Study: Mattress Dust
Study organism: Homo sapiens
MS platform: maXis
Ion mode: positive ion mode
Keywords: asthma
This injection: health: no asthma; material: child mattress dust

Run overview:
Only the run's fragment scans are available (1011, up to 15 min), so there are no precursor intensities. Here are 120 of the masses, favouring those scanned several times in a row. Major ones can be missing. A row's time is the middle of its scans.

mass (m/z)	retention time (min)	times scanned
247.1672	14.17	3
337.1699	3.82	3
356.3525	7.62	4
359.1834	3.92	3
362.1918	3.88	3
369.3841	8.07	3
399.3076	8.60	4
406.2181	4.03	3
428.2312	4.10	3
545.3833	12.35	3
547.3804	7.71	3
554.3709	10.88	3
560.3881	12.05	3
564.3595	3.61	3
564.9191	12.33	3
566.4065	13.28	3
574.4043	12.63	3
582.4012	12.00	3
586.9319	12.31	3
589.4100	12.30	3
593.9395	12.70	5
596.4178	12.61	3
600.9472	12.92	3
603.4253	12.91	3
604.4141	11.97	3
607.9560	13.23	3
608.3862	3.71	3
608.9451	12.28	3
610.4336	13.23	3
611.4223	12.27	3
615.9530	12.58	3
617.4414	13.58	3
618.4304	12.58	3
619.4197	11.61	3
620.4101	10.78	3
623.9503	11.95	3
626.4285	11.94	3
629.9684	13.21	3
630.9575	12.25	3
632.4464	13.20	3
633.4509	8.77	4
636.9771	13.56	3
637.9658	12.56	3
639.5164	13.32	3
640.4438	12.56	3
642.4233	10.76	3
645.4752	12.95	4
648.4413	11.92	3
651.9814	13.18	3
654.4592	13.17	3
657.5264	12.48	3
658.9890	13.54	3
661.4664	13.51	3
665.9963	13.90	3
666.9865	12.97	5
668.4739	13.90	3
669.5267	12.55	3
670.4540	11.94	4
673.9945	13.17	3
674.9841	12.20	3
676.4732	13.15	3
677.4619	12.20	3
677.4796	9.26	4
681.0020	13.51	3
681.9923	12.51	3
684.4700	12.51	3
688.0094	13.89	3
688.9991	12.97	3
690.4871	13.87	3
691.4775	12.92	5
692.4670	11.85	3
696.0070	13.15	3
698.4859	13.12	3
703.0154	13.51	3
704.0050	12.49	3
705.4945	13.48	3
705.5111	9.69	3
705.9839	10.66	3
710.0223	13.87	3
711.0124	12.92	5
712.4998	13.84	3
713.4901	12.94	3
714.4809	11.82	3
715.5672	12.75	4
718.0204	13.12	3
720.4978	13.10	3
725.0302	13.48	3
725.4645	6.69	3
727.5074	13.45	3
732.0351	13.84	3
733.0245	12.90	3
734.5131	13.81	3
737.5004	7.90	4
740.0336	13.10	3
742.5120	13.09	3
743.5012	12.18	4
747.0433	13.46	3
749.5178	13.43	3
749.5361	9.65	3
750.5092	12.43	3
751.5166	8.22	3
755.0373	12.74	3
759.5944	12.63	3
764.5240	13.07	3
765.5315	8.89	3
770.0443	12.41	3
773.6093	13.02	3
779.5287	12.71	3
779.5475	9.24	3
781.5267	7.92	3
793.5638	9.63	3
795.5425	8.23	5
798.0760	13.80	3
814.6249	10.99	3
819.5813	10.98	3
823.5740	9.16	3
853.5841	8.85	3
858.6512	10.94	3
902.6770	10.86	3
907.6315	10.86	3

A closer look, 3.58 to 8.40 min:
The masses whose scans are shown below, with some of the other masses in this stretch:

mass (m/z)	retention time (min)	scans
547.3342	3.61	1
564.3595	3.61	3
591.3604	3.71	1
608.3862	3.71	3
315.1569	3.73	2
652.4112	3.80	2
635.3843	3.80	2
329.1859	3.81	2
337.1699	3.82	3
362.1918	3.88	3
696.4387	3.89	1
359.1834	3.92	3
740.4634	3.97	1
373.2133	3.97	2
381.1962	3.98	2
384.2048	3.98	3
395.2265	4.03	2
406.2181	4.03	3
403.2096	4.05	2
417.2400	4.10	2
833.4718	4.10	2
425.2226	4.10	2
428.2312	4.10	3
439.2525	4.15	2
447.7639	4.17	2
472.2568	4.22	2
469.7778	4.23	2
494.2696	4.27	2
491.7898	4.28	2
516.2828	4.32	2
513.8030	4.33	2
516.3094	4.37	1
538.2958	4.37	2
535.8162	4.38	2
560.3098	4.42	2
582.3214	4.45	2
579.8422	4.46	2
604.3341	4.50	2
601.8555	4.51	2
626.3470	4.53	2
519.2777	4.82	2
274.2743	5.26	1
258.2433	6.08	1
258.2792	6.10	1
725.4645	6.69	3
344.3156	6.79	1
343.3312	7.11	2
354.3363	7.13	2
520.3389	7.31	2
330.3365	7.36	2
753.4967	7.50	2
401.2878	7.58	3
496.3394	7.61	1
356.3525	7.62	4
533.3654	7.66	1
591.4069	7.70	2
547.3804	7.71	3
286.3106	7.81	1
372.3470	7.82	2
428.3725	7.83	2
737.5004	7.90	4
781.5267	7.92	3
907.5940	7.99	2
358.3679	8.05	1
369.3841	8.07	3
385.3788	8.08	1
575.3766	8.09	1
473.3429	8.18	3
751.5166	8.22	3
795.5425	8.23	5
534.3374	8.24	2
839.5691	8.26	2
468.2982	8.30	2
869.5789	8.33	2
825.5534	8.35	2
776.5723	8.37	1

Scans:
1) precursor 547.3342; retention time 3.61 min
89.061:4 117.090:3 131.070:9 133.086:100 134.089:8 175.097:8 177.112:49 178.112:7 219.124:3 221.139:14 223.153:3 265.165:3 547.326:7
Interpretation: The ion is C24H51O13+. Likely class: Organooxygen compounds.
Peaks:
- 89.061: C4H9O2+
- 131.070: C6H11O3+
- 175.097: C8H15O4+
- 177.112: C8H17O4+
- 221.139: C10H21O5+
- 547.326: C24H51O13+ (precursor)

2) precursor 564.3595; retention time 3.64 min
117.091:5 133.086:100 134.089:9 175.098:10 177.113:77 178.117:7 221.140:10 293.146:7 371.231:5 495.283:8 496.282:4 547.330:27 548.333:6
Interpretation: Likely dodecaethylene glycol, OCCOCCOCCOCCOCCOCCOCCOCCOCCOCCOCCOCCO (C24H50O13, [M+NH4]+). Likely class: Organooxygen compounds.
Possible structures for C24H50O13 [M+NH4]+ (probability):
- 89% dodecaethylene glycol, OCCOCCOCCOCCOCCOCCOCCOCCOCCOCCOCCOCCO
- 11% something else
Peaks:
- 117.091: C6H13O2+
- 175.098: C8H15O4+
- 177.113: C8H17O4+
- 221.140: C10H21O5+
- 371.231: C16H35O9+
- 547.330: C24H51O13+ (loss of NH3)

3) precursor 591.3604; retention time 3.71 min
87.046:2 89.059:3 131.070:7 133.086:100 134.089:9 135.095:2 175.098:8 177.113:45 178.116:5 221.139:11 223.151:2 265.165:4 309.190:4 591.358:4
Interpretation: The ion is C26H55O14+. Likely class: Organooxygen compounds.
Peaks:
- 131.070: C6H11O3+
- 175.098: C8H15O4+
- 177.113: C8H17O4+
- 221.139: C10H21O5+
- 591.358: C26H55O14+ (precursor)

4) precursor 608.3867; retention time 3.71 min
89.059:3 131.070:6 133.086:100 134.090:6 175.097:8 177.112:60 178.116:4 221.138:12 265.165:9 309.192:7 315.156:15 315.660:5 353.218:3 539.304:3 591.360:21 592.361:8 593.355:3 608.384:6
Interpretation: Likely HO-PEG13-OH, OCCOCCOCCOCCOCCOCCOCCOCCOCCOCCOCCOCCOCCO (C26H54O14, [M+NH4]+). Likely class: Organooxygen compounds.
Possible structures for C26H54O14 [M+NH4]+ (probability):
- 74% HO-PEG13-OH, OCCOCCOCCOCCOCCOCCOCCOCCOCCOCCOCCOCCOCCO
- 26% something else
Peaks:
- 131.070: C6H11O3+
- 175.097: C8H15O4+
- 177.112: C8H17O4+
- 221.138: C10H21O5+
- 265.165: C12H25O6+
- 309.192: C14H29O7+
- 315.156: C19H23O4+
- 591.360: C26H55O14+ (loss of NH3)
- 608.384: C26H58NO14+ (precursor)

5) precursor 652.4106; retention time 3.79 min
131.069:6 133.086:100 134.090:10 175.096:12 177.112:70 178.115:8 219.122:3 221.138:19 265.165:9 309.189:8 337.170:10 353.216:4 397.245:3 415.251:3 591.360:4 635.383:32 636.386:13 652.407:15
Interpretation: Likely HO-PEG14-OH, OCCOCCOCCOCCOCCOCCOCCOCCOCCOCCOCCOCCOCCOCCO (C28H58O15, [M+NH4]+). Likely class: Organooxygen compounds.
Possible structures for C28H58O15 [M+NH4]+ (probability):
- 84% HO-PEG14-OH, OCCOCCOCCOCCOCCOCCOCCOCCOCCOCCOCCOCCOCCOCCO
- 16% something else
Peaks:
- 131.069: C6H11O3+
- 175.096: C8H15O4+
- 177.112: C8H17O4+
- 221.138: C10H21O5+
- 265.165: C12H25O6+
- 309.189: C14H29O7+
- 353.216: C16H33O8+
- 591.360: C26H55O14+ (loss of C2H7NO)
- 635.383: C28H59O15+ (loss of NH3)
- 652.407: C28H62NO15+ (precursor)

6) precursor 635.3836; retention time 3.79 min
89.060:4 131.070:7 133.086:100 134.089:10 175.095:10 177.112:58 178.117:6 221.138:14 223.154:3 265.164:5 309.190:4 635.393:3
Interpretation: Elutes with scan 5, and together they fit one molecule, C28H58O15, as [M+NH4]+ there and [M+H]+ here. Tentatively HO-PEG14-OH, OCCOCCOCCOCCOCCOCCOCCOCCOCCOCCOCCOCCOCCOCCO (C28H58O15, [M+H]+). Likely class: Organooxygen compounds.
Possible structures for C28H58O15 [M+H]+ (probability):
- 59% HO-PEG14-OH, OCCOCCOCCOCCOCCOCCOCCOCCOCCOCCOCCOCCOCCOCCO
- 41% something else
Peaks:
- 131.070: C6H11O3+
- 175.095: C8H15O4+
- 177.112: C8H17O4+
- 221.138: C10H21O5+
- 265.164: C12H25O6+

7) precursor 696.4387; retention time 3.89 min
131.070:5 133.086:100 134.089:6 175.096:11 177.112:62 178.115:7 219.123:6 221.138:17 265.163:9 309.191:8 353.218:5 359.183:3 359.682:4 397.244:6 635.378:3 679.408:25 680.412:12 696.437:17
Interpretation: Tentatively HO-PEG15-OH, OCCOCCOCCOCCOCCOCCOCCOCCOCCOCCOCCOCCOCCOCCOCCO (C30H62O16, [M+NH4]+). Likely class: Organooxygen compounds.
Possible structures for C30H62O16 [M+NH4]+ (probability):
- 69% HO-PEG15-OH, OCCOCCOCCOCCOCCOCCOCCOCCOCCOCCOCCOCCOCCOCCOCCO
- 31% something else
Peaks:
- 131.070: C6H11O3+
- 175.096: C8H15O4+
- 177.112: C8H17O4+
- 219.123: C10H19O5+
- 221.138: C10H21O5+
- 265.163: C12H25O6+
- 309.191: C14H29O7+
- 353.218: C16H33O8+
- 679.408: C30H63O16+ (loss of NH3)
- 696.437: C30H66NO16+ (precursor)

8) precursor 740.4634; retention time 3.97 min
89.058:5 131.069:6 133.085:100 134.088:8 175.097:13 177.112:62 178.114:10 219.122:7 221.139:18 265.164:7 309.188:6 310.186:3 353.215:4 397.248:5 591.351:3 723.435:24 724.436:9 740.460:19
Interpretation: Tentatively HO-PEG16-OH, OCCOCCOCCOCCOCCOCCOCCOCCOCCOCCOCCOCCOCCOCCOCCOCCO (C32H66O17, [M+NH4]+). Likely class: Organooxygen compounds.
Possible structures for C32H66O17 [M+NH4]+ (probability):
- 68% HO-PEG16-OH, OCCOCCOCCOCCOCCOCCOCCOCCOCCOCCOCCOCCOCCOCCOCCOCCO
- 32% something else
Peaks:
- 89.058: C4H9O2+
- 131.069: C6H11O3+
- 175.097: C8H15O4+
- 177.112: C8H17O4+
- 219.122: C10H19O5+
- 221.139: C10H21O5+
- 265.164: C12H25O6+
- 309.188: C14H29O7+
- 353.215: C16H33O8+
- 723.435: C32H67O17+ (loss of NH3)
- 740.460: C32H70NO17+ (precursor)

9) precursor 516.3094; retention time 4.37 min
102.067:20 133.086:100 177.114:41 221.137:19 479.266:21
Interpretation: Candidate ion formulas, none certain: C26H47NO7P+ 0.20.

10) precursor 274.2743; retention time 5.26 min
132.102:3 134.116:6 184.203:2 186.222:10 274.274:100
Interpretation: Ion C16H36NO2+, likely [M]+ of C16H36NO2; structure open.
Possible structures for C16H36NO2 [M]+ (probability):
- 19% decyl-[2-(2-hydroxyethoxy)ethyl]-dimethylazanium, CCCCCCCCCC[N+](C)(C)CCOCCO
- 14% decyl-(2-hydroxy-3-methoxypropyl)-dimethylazanium, CCCCCCCCCC[N+](C)(C)CC(O)COC
- 4% CCCCCCCCCC[N+](C)(C)CCC(O)CO (in silico)
- 63% something else
Peaks:
- 132.102: C6H14NO2+
- 134.116: C6H16NO2+
- 186.222: C12H28N+ (loss of C4H8O2)
- 274.274: C16H36NO2+ (precursor)

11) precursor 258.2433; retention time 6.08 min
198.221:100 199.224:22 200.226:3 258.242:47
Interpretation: The ion is C15H32NO2+.
Peaks:
- 198.221: C13H28N+ (loss of C2H4O2)
- 258.242: C15H32NO2+ (precursor)

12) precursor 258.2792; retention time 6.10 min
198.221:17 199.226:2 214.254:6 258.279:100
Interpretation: The ion is C16H36NO+.
Peaks:
- 198.221: C13H28N+ (loss of C3H8O)
- 214.254: C14H32N+ (loss of C2H4O)
- 258.279: C16H36NO+ (precursor)

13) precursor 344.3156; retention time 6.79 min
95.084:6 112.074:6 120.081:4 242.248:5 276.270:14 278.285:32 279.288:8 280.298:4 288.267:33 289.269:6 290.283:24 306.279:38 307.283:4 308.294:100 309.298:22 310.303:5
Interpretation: Ion C20H42NO3+, likely [M+H]+ of C20H41NO3; structure open.
Peaks:
- 95.084: C7H11+
- 112.074: C6H10NO+
- 120.081: C8H10N+
- 242.248: C15H32NO+
- 276.270: C19H34N+
- 278.285: C19H36N+
- 280.298: C19H38N+ (loss of CH2O2 + H2O)
- 290.283: C20H36N+ (loss of 3 H2O)
- 308.294: C20H38NO+ (loss of 2 H2O)

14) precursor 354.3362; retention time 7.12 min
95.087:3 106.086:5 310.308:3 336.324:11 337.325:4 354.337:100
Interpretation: Best ion formula, uncertain: C22H44NO2+. This scan alone may not settle the call.
Peaks:
- 95.087: C7H11+
- 106.086: C4H12NO2+
- 310.308: C20H40NO+ (loss of C2H4O)
- 336.324: C22H42NO+ (loss of H2O)
- 354.337: C22H44NO2+ (precursor)

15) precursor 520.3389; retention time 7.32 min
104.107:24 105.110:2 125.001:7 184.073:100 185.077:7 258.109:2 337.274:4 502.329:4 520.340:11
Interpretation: Fragments are those of a lysophosphatidylcholine. Mass fits LPC 18:2, C26H50NO7P, as [M+H]+.
Peaks:
- 104.107: C5H14NO+
- 125.001: C2H6O4P+
- 184.073: C5H15NO4P+
- 502.329: C26H49NO6P+ (loss of H2O)
- 520.340: C26H51NO7P+ (precursor)

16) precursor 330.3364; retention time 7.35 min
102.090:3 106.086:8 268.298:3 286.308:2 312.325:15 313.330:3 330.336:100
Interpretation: The ion is C20H44NO2+. Likely class: Fatty Acyls.
Peaks:
- 268.298: C18H38N+ (loss of C2H6O2)
- 286.308: C18H40NO+ (loss of C2H4O)
- 312.325: C20H42NO+ (loss of H2O)
- 330.336: C20H44NO2+ (precursor)

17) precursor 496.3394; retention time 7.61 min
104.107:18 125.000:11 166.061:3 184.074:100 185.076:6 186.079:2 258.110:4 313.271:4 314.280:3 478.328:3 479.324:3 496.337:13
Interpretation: LPC 16:0, C24H50NO7P, [M+H]+; lysophosphatidylcholine by its class-specific fragments.
Peaks:
- 104.107: C5H14NO+
- 125.000: C2H6O4P+
- 496.337: C24H51NO7P+ (precursor)

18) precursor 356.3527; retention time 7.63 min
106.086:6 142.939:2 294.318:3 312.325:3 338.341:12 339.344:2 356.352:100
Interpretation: The ion is C22H46NO2+.
Possible structures (probability):
- 51% n-oleyldiethanolamine, CCCCCCCCC=CCCCCCCCCN(CCO)CCO as [M+H]+
- 5% 16-cyclohexylhexadecanoic acid, O=C(O)CCCCCCCCCCCCCCCC1CCCCC1 as [M+NH4]+
- 44% something else
Peaks:
- 106.086: C4H12NO2+
- 294.318: C20H40N+ (loss of C2H6O2)
- 312.325: C20H42NO+ (loss of C2H4O)
- 338.341: C22H44NO+ (loss of H2O)
- 356.352: C22H46NO2+ (precursor)

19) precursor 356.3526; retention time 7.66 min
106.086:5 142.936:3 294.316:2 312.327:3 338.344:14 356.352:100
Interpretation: The ion is C22H46NO2+.
Possible structures for C22H45NO2 [M+H]+ (probability):
- 12% n-oleyldiethanolamine, CCCCCCCCC=CCCCCCCCCN(CCO)CCO
- 6% 6-(hexadecylamino)hexanoic acid, CCCCCCCCCCCCCCCCNCCCCCC(=O)O
- 82% something else
Peaks:
- 106.086: C4H12NO2+
- 294.316: C20H40N+ (loss of C2H6O2)
- 312.327: C20H42NO+ (loss of C2H4O)
- 338.344: C22H44NO+ (loss of H2O)
- 356.352: C22H46NO2+ (precursor)

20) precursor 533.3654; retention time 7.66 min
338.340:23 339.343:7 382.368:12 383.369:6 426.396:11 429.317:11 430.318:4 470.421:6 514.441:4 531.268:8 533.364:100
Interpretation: The ion is C26H54NaO9+. This ion alone may not settle the call.

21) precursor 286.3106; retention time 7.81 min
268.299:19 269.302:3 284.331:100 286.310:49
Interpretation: The ion is C18H40NO+. This scan alone may not settle the call. Some main peaks are unassigned, so the spectrum may be mixed.

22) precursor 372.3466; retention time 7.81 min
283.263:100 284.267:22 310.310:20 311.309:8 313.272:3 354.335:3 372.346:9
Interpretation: Ion C22H46NO3+, likely [M+H]+ of C22H45NO3; structure open.
Possible structures for C22H46NO3 [M]+ (probability):
- 11% 2-hexadecanoyloxyethyl-(2-hydroxyethyl)-dimethylazanium, CCCCCCCCCCCCCCCC(=O)OCC[N+](C)(C)CCO
- 89% something else
Peaks:
- 283.263: C18H35O2+ (loss of C4H11NO)
- 310.310: C20H40NO+ (loss of C2H6O2)
- 372.346: C22H46NO3+ (precursor)

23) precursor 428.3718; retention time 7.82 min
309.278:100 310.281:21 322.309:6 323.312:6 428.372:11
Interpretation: The ion is C25H50NO4+.
Possible structures for C25H50NO4 [M]+ (probability):
- 11% CCCCCCCCC=CCCCCCCCC(=O)OCC[N+](C)(CCO)CCO
- 6% CCCCCCCCCCCCCCCC(CC(=O)OCC[N+](C)(C)C)OC(C)=O (in silico)
- 83% something else
Peaks:
- 309.278: C20H37O2+
- 322.309: C21H40NO+
- 428.372: C25H50NO4+ (precursor)

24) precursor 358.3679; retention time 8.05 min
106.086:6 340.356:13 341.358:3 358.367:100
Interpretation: The ion is C22H48NO2+.
Peaks:
- 340.356: C22H46NO+ (loss of H2O)
- 358.367: C22H48NO2+ (precursor)

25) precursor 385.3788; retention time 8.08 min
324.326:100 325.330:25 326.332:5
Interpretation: Ion C23H49N2O2+, likely [M+H]+ of C23H48N2O2; structure open.
Possible structures for C23H48N2O2 [M+H]+ (probability):
- 49% N,N-dimethyl-3-(octadecanoylamino)propan-1-amine oxide, CCCCCCCCCCCCCCCCCC(=O)NCCC[N+](C)(C)[O-]
- 51% something else
Peaks:
- 324.326: C21H42NO+ (loss of C2H7NO)

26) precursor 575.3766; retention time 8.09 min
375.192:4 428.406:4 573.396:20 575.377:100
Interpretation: The ion is C28H56NaO10+. This ion alone may not settle the call.

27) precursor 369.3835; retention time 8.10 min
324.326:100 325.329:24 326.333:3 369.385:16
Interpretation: [M+H]+ of C23H48N2O; probably Stearamidopropyl dimethylamine, CCCCCCCCCCCCCCCCCC(=O)NCCCN(C)C or a near isomer. Likely class: Fatty Acyls.
Peaks:
- 324.326: C21H42NO+ (loss of C2H7N)
- 369.385: C23H49N2O+ (precursor)

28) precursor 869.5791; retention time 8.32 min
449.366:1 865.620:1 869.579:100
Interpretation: Ion C44H85O16+, likely [2M+H]+ of C22H42O8; structure open. This ion alone may not settle the call.
Peaks:
- 449.366: C28H49O4+
- 869.579: C44H85O16+ (precursor)

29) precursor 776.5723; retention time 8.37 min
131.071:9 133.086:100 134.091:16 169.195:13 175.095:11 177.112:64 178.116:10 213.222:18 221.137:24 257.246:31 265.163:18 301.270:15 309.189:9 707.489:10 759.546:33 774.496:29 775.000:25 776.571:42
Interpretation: Best ion formula, uncertain: C38H82NO14+. This scan alone may not settle the call.
Possible structures for C38H78O14 [M+NH4]+ (probability):
- 19% CCCCCCCCCCCCOCCOCCOCCOCCOCCOCCOCCOCCOCCOCCOCCOCCOCCO
- 81% something else
Peaks:
- 131.071: C6H11O3+
- 169.195: C12H25+
- 175.095: C8H15O4+
- 177.112: C8H17O4+
- 213.222: C14H29O+
- 221.137: C10H21O5+
- 257.246: C16H33O2+
- 265.163: C12H25O6+
- 301.270: C18H37O3+
- 309.189: C14H29O7+
- 759.546: C38H79O14+ (loss of NH3)
- 776.571: C38H82NO14+ (precursor)

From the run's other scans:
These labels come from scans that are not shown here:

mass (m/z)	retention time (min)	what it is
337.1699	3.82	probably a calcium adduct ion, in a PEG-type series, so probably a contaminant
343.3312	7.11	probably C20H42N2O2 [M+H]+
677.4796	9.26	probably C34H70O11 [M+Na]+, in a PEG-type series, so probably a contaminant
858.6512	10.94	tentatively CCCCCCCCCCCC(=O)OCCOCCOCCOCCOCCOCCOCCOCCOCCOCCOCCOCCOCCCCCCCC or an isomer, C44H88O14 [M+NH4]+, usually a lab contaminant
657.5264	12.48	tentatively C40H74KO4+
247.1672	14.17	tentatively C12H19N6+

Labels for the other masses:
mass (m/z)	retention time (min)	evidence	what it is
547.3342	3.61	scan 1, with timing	probably [M+H]+ of the molecule that gives 564.3595 (likely dodecaethylene glycol), usually a lab contaminant
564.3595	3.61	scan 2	likely dodecaethylene glycol, C24H50O13 [M+NH4]+, usually a lab contaminant
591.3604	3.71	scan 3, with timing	probably [M+H]+ of the molecule that gives 608.3862 (likely HO-PEG13-OH), usually a lab contaminant
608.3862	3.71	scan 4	likely HO-PEG13-OH, C26H54O14 [M+NH4]+, usually a lab contaminant
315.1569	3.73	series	probably a PEG-type polymer or detergent, in a series with steps of C2H4O
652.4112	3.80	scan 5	likely HO-PEG14-OH, C28H58O15 [M+NH4]+, usually a lab contaminant
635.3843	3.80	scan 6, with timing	probably [M+H]+ of the molecule that gives 652.4112 (likely HO-PEG14-OH), usually a lab contaminant
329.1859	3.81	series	probably a PEG-type polymer or detergent, in a series with steps of C2H4O
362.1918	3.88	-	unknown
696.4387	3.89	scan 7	tentatively HO-PEG15-OH, C30H62O16 [M+NH4]+, usually a lab contaminant
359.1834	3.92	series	probably a PEG-type polymer or detergent, in a series with steps of C2H4O
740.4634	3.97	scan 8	tentatively HO-PEG16-OH, C32H66O17 [M+NH4]+, usually a lab contaminant
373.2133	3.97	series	probably a PEG-type polymer or detergent, in a series with steps of C2H4O
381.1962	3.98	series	probably a PEG-type polymer or detergent, in a series with steps of C2H4O
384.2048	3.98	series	probably a PEG-type polymer or detergent, in a series with steps of C2H4O
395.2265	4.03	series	probably a PEG-type polymer or detergent, in a series with steps of C2H4O
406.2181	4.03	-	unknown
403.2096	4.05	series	probably a PEG-type polymer or detergent, in a series with steps of C2H4O
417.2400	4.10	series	probably a PEG-type polymer or detergent, in a series with steps of C2H4O
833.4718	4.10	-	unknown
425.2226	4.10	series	probably a PEG-type polymer or detergent, in a series with steps of C2H4O
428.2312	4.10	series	probably a PEG-type polymer or detergent, in a series with steps of C2H4O
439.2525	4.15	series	probably a PEG-type polymer or detergent, in a series with steps of C2H4O
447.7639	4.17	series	probably a PEG-type polymer or detergent, in a series with steps of C2H4O
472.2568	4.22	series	probably a PEG-type polymer or detergent, in a series with steps of C2H4O
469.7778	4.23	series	probably a PEG-type polymer or detergent, in a series with steps of C2H4O
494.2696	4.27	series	probably a PEG-type polymer or detergent, in a series with steps of C2H4O
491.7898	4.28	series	probably a PEG-type polymer or detergent, in a series with steps of C2H4O
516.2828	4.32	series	probably a PEG-type polymer or detergent, in a series with steps of C2H4O
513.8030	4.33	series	probably a PEG-type polymer or detergent, in a series with steps of C2H4O
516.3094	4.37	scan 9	unknown
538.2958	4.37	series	probably a PEG-type polymer or detergent, in a series with steps of C2H4O
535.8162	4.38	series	probably a PEG-type polymer or detergent, in a series with steps of C2H4O
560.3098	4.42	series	probably a PEG-type polymer or detergent, in a series with steps of C2H4O
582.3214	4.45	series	probably a PEG-type polymer or detergent, in a series with steps of C2H4O
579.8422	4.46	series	probably a PEG-type polymer or detergent, in a series with steps of C2H4O
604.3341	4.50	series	probably a PEG-type polymer or detergent, in a series with steps of C2H4O
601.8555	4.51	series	probably a PEG-type polymer or detergent, in a series with steps of C2H4O
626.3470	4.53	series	probably a PEG-type polymer or detergent, in a series with steps of C2H4O
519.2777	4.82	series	probably a PEG-type polymer or detergent, in a series with steps of C2H4O
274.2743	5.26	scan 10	probably C16H36NO2 [M]+
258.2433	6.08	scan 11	C15H32NO2+
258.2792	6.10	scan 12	C16H36NO+
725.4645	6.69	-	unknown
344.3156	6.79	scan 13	probably C20H41NO3 [M+H]+
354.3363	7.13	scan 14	tentatively C22H44NO2+
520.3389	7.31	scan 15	LPC 18:2, C26H50NO7P [M+H]+
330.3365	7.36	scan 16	C20H44NO2+
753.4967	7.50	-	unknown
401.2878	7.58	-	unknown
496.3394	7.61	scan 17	LPC 16:0, C24H50NO7P [M+H]+
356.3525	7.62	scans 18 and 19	C22H46NO2+
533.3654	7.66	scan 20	probably C26H54NaO9+
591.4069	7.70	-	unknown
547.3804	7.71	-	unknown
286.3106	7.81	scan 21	probably C18H40NO+ (the spectrum may be mixed)
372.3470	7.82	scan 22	probably C22H45NO3 [M+H]+
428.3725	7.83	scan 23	C25H50NO4+
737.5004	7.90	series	probably a PEG-type polymer or detergent, in a series with steps of C2H4O
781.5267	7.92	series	probably a PEG-type polymer or detergent, in a series with steps of C2H4O
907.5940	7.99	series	probably a PEG-type polymer or detergent, in a series with steps of C2H4O
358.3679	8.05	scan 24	C22H48NO2+
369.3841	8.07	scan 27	likely Stearamidopropyl dimethylamine or an isomer, C23H48N2O [M+H]+, usually a lab contaminant
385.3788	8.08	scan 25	probably C23H48N2O2 [M+H]+
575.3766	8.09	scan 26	probably C28H56NaO10+
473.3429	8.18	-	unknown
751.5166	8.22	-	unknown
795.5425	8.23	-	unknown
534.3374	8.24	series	probably a PEG-type polymer or detergent, in a series with steps of C2H4O
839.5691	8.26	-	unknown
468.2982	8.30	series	probably a PEG-type polymer or detergent, in a series with steps of C2H4O
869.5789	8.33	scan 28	probably C22H42O8 [2M+H]+, in a PEG-type series, so probably a contaminant
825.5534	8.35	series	probably a PEG-type polymer or detergent, in a series with steps of C2H4O
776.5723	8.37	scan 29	tentatively C38H82NO14+
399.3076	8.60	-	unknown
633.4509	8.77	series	probably a PEG-type polymer or detergent, in a series with steps of C2H4O
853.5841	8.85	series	probably a PEG-type polymer or detergent, in a series with steps of C2H4O
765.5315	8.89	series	probably a PEG-type polymer or detergent, in a series with steps of C2H4O
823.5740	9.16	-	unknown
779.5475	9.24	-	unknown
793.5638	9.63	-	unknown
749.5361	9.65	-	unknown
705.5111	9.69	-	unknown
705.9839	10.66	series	probably a PEG-type polymer or detergent, in a series with steps of C2H4O
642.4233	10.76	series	probably a PEG-type polymer or detergent, in a series with steps of C2H4O
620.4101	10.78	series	probably a PEG-type polymer or detergent, in a series with steps of C2H4O
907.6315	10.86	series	probably a PEG-type polymer or detergent, in a series with steps of C2H4O
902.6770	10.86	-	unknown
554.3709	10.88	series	probably a PEG-type polymer or detergent, in a series with steps of C2H4O
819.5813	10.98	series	probably a PEG-type polymer or detergent, in a series with steps of C2H4O
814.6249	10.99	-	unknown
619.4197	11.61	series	probably a PEG-type polymer or detergent, in a series with steps of C2H4O
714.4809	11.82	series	probably a PEG-type polymer or detergent, in a series with steps of C2H4O
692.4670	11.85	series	probably a PEG-type polymer or detergent, in a series with steps of C2H4O
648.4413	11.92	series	probably a PEG-type polymer or detergent, in a series with steps of C2H4O
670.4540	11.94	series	probably a PEG-type polymer or detergent, in a series with steps of C2H4O
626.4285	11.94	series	probably a PEG-type polymer or detergent, in a series with steps of C2H4O
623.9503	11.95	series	probably a PEG-type polymer or detergent, in a series with steps of C2H4O
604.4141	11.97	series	probably a PEG-type polymer or detergent, in a series with steps of C2H4O
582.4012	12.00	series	probably a PEG-type polymer or detergent, in a series with steps of C2H4O
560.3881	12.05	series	probably a PEG-type polymer or detergent, in a series with steps of C2H4O
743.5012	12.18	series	probably a PEG-type polymer or detergent, in a series with steps of C2H4O
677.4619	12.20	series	probably a PEG-type polymer or detergent, in a series with steps of C2H4O
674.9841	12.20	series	probably a PEG-type polymer or detergent, in a series with steps of C2H4O
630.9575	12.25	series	probably a PEG-type polymer or detergent, in a series with steps of C2H4O
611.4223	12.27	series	probably a PEG-type polymer or detergent, in a series with steps of C2H4O
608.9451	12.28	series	probably a PEG-type polymer or detergent, in a series with steps of C2H4O
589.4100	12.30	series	probably a PEG-type polymer or detergent, in a series with steps of C2H4O
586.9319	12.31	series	probably a PEG-type polymer or detergent, in a series with steps of C2H4O
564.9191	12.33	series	probably a PEG-type polymer or detergent, in a series with steps of C2H4O
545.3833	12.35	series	probably a PEG-type polymer or detergent, in a series with steps of C2H4O
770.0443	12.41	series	probably a PEG-type polymer or detergent, in a series with steps of C2H4O
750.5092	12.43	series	probably a PEG-type polymer or detergent, in a series with steps of C2H4O
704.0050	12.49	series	probably a PEG-type polymer or detergent, in a series with steps of C2H4O
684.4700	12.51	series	probably a PEG-type polymer or detergent, in a series with steps of C2H4O
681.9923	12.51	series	probably a PEG-type polymer or detergent, in a series with steps of C2H4O
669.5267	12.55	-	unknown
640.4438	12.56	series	probably a PEG-type polymer or detergent, in a series with steps of C2H4O
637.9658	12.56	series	probably a PEG-type polymer or detergent, in a series with steps of C2H4O
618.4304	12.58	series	probably a PEG-type polymer or detergent, in a series with steps of C2H4O
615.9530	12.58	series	probably a PEG-type polymer or detergent, in a series with steps of C2H4O
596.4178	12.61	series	probably a PEG-type polymer or detergent, in a series with steps of C2H4O
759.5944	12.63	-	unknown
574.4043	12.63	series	probably a PEG-type polymer or detergent, in a series with steps of C2H4O
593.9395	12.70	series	probably a PEG-type polymer or detergent, in a series with steps of C2H4O
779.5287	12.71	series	probably a PEG-type polymer or detergent, in a series with steps of C2H4O
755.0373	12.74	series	probably a PEG-type polymer or detergent, in a series with steps of C2H4O
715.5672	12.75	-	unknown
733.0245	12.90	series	probably a PEG-type polymer or detergent, in a series with steps of C2H4O
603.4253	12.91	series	probably a PEG-type polymer or detergent, in a series with steps of C2H4O
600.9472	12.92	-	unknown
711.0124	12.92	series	probably a PEG-type polymer or detergent, in a series with steps of C2H4O
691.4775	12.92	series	probably a PEG-type polymer or detergent, in a series with steps of C2H4O
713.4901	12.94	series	probably a PEG-type polymer or detergent, in a series with steps of C2H4O
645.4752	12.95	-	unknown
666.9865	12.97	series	probably a PEG-type polymer or detergent, in a series with steps of C2H4O
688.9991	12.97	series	probably a PEG-type polymer or detergent, in a series with steps of C2H4O
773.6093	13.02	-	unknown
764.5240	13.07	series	probably a PEG-type polymer or detergent, in a series with steps of C2H4O
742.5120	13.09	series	probably a PEG-type polymer or detergent, in a series with steps of C2H4O
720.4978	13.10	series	probably a PEG-type polymer or detergent, in a series with steps of C2H4O
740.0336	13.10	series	probably a PEG-type polymer or detergent, in a series with steps of C2H4O
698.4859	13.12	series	probably a PEG-type polymer or detergent, in a series with steps of C2H4O
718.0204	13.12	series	probably a PEG-type polymer or detergent, in a series with steps of C2H4O
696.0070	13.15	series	probably a PEG-type polymer or detergent, in a series with steps of C2H4O
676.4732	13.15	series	probably a PEG-type polymer or detergent, in a series with steps of C2H4O
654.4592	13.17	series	probably a PEG-type polymer or detergent, in a series with steps of C2H4O
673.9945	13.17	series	probably a PEG-type polymer or detergent, in a series with steps of C2H4O
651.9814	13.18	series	probably a PEG-type polymer or detergent, in a series with steps of C2H4O
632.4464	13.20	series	probably a PEG-type polymer or detergent, in a series with steps of C2H4O
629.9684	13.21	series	probably a PEG-type polymer or detergent, in a series with steps of C2H4O
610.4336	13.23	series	probably a PEG-type polymer or detergent, in a series with steps of C2H4O
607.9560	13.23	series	probably a PEG-type polymer or detergent, in a series with steps of C2H4O
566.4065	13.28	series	probably a PEG-type polymer or detergent, in a series with steps of C2H4O
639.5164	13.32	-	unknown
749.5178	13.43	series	probably a PEG-type polymer or detergent, in a series with steps of C2H4O
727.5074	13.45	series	probably a PEG-type polymer or detergent, in a series with steps of C2H4O
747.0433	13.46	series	probably a PEG-type polymer or detergent, in a series with steps of C2H4O
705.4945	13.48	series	probably a PEG-type polymer or detergent, in a series with steps of C2H4O
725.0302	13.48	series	probably a PEG-type polymer or detergent, in a series with steps of C2H4O
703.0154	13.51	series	probably a PEG-type polymer or detergent, in a series with steps of C2H4O
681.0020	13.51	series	probably a PEG-type polymer or detergent, in a series with steps of C2H4O
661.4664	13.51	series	probably a PEG-type polymer or detergent, in a series with steps of C2H4O
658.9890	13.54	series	probably a PEG-type polymer or detergent, in a series with steps of C2H4O
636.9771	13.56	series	probably a PEG-type polymer or detergent, in a series with steps of C2H4O
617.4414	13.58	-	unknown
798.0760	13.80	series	probably a PEG-type polymer or detergent, in a series with steps of C2H4O
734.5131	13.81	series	probably a PEG-type polymer or detergent, in a series with steps of C2H4O
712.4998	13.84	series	probably a PEG-type polymer or detergent, in a series with steps of C2H4O
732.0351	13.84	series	probably a PEG-type polymer or detergent, in a series with steps of C2H4O
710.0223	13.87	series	probably a PEG-type polymer or detergent, in a series with steps of C2H4O
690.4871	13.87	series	probably a PEG-type polymer or detergent, in a series with steps of C2H4O
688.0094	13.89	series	probably a PEG-type polymer or detergent, in a series with steps of C2H4O
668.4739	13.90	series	probably a PEG-type polymer or detergent, in a series with steps of C2H4O
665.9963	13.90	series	probably a PEG-type polymer or detergent, in a series with steps of C2H4O

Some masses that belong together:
- At 3.61 min, 2 masses probably come from one molecule, likely dodecaethylene glycol (C24H50O13), usually a lab contaminant: 564.3595 [M+NH4]+ and 547.3342 [M+H]+.
- At 3.71 min, 2 masses probably come from one molecule, likely HO-PEG13-OH (C26H54O14), usually a lab contaminant: 608.3862 [M+NH4]+ and 591.3604 [M+H]+.
- At 3.80 min, 2 masses probably come from one molecule, likely HO-PEG14-OH (C28H58O15), usually a lab contaminant: 652.4112 [M+NH4]+ and 635.3843 [M+H]+.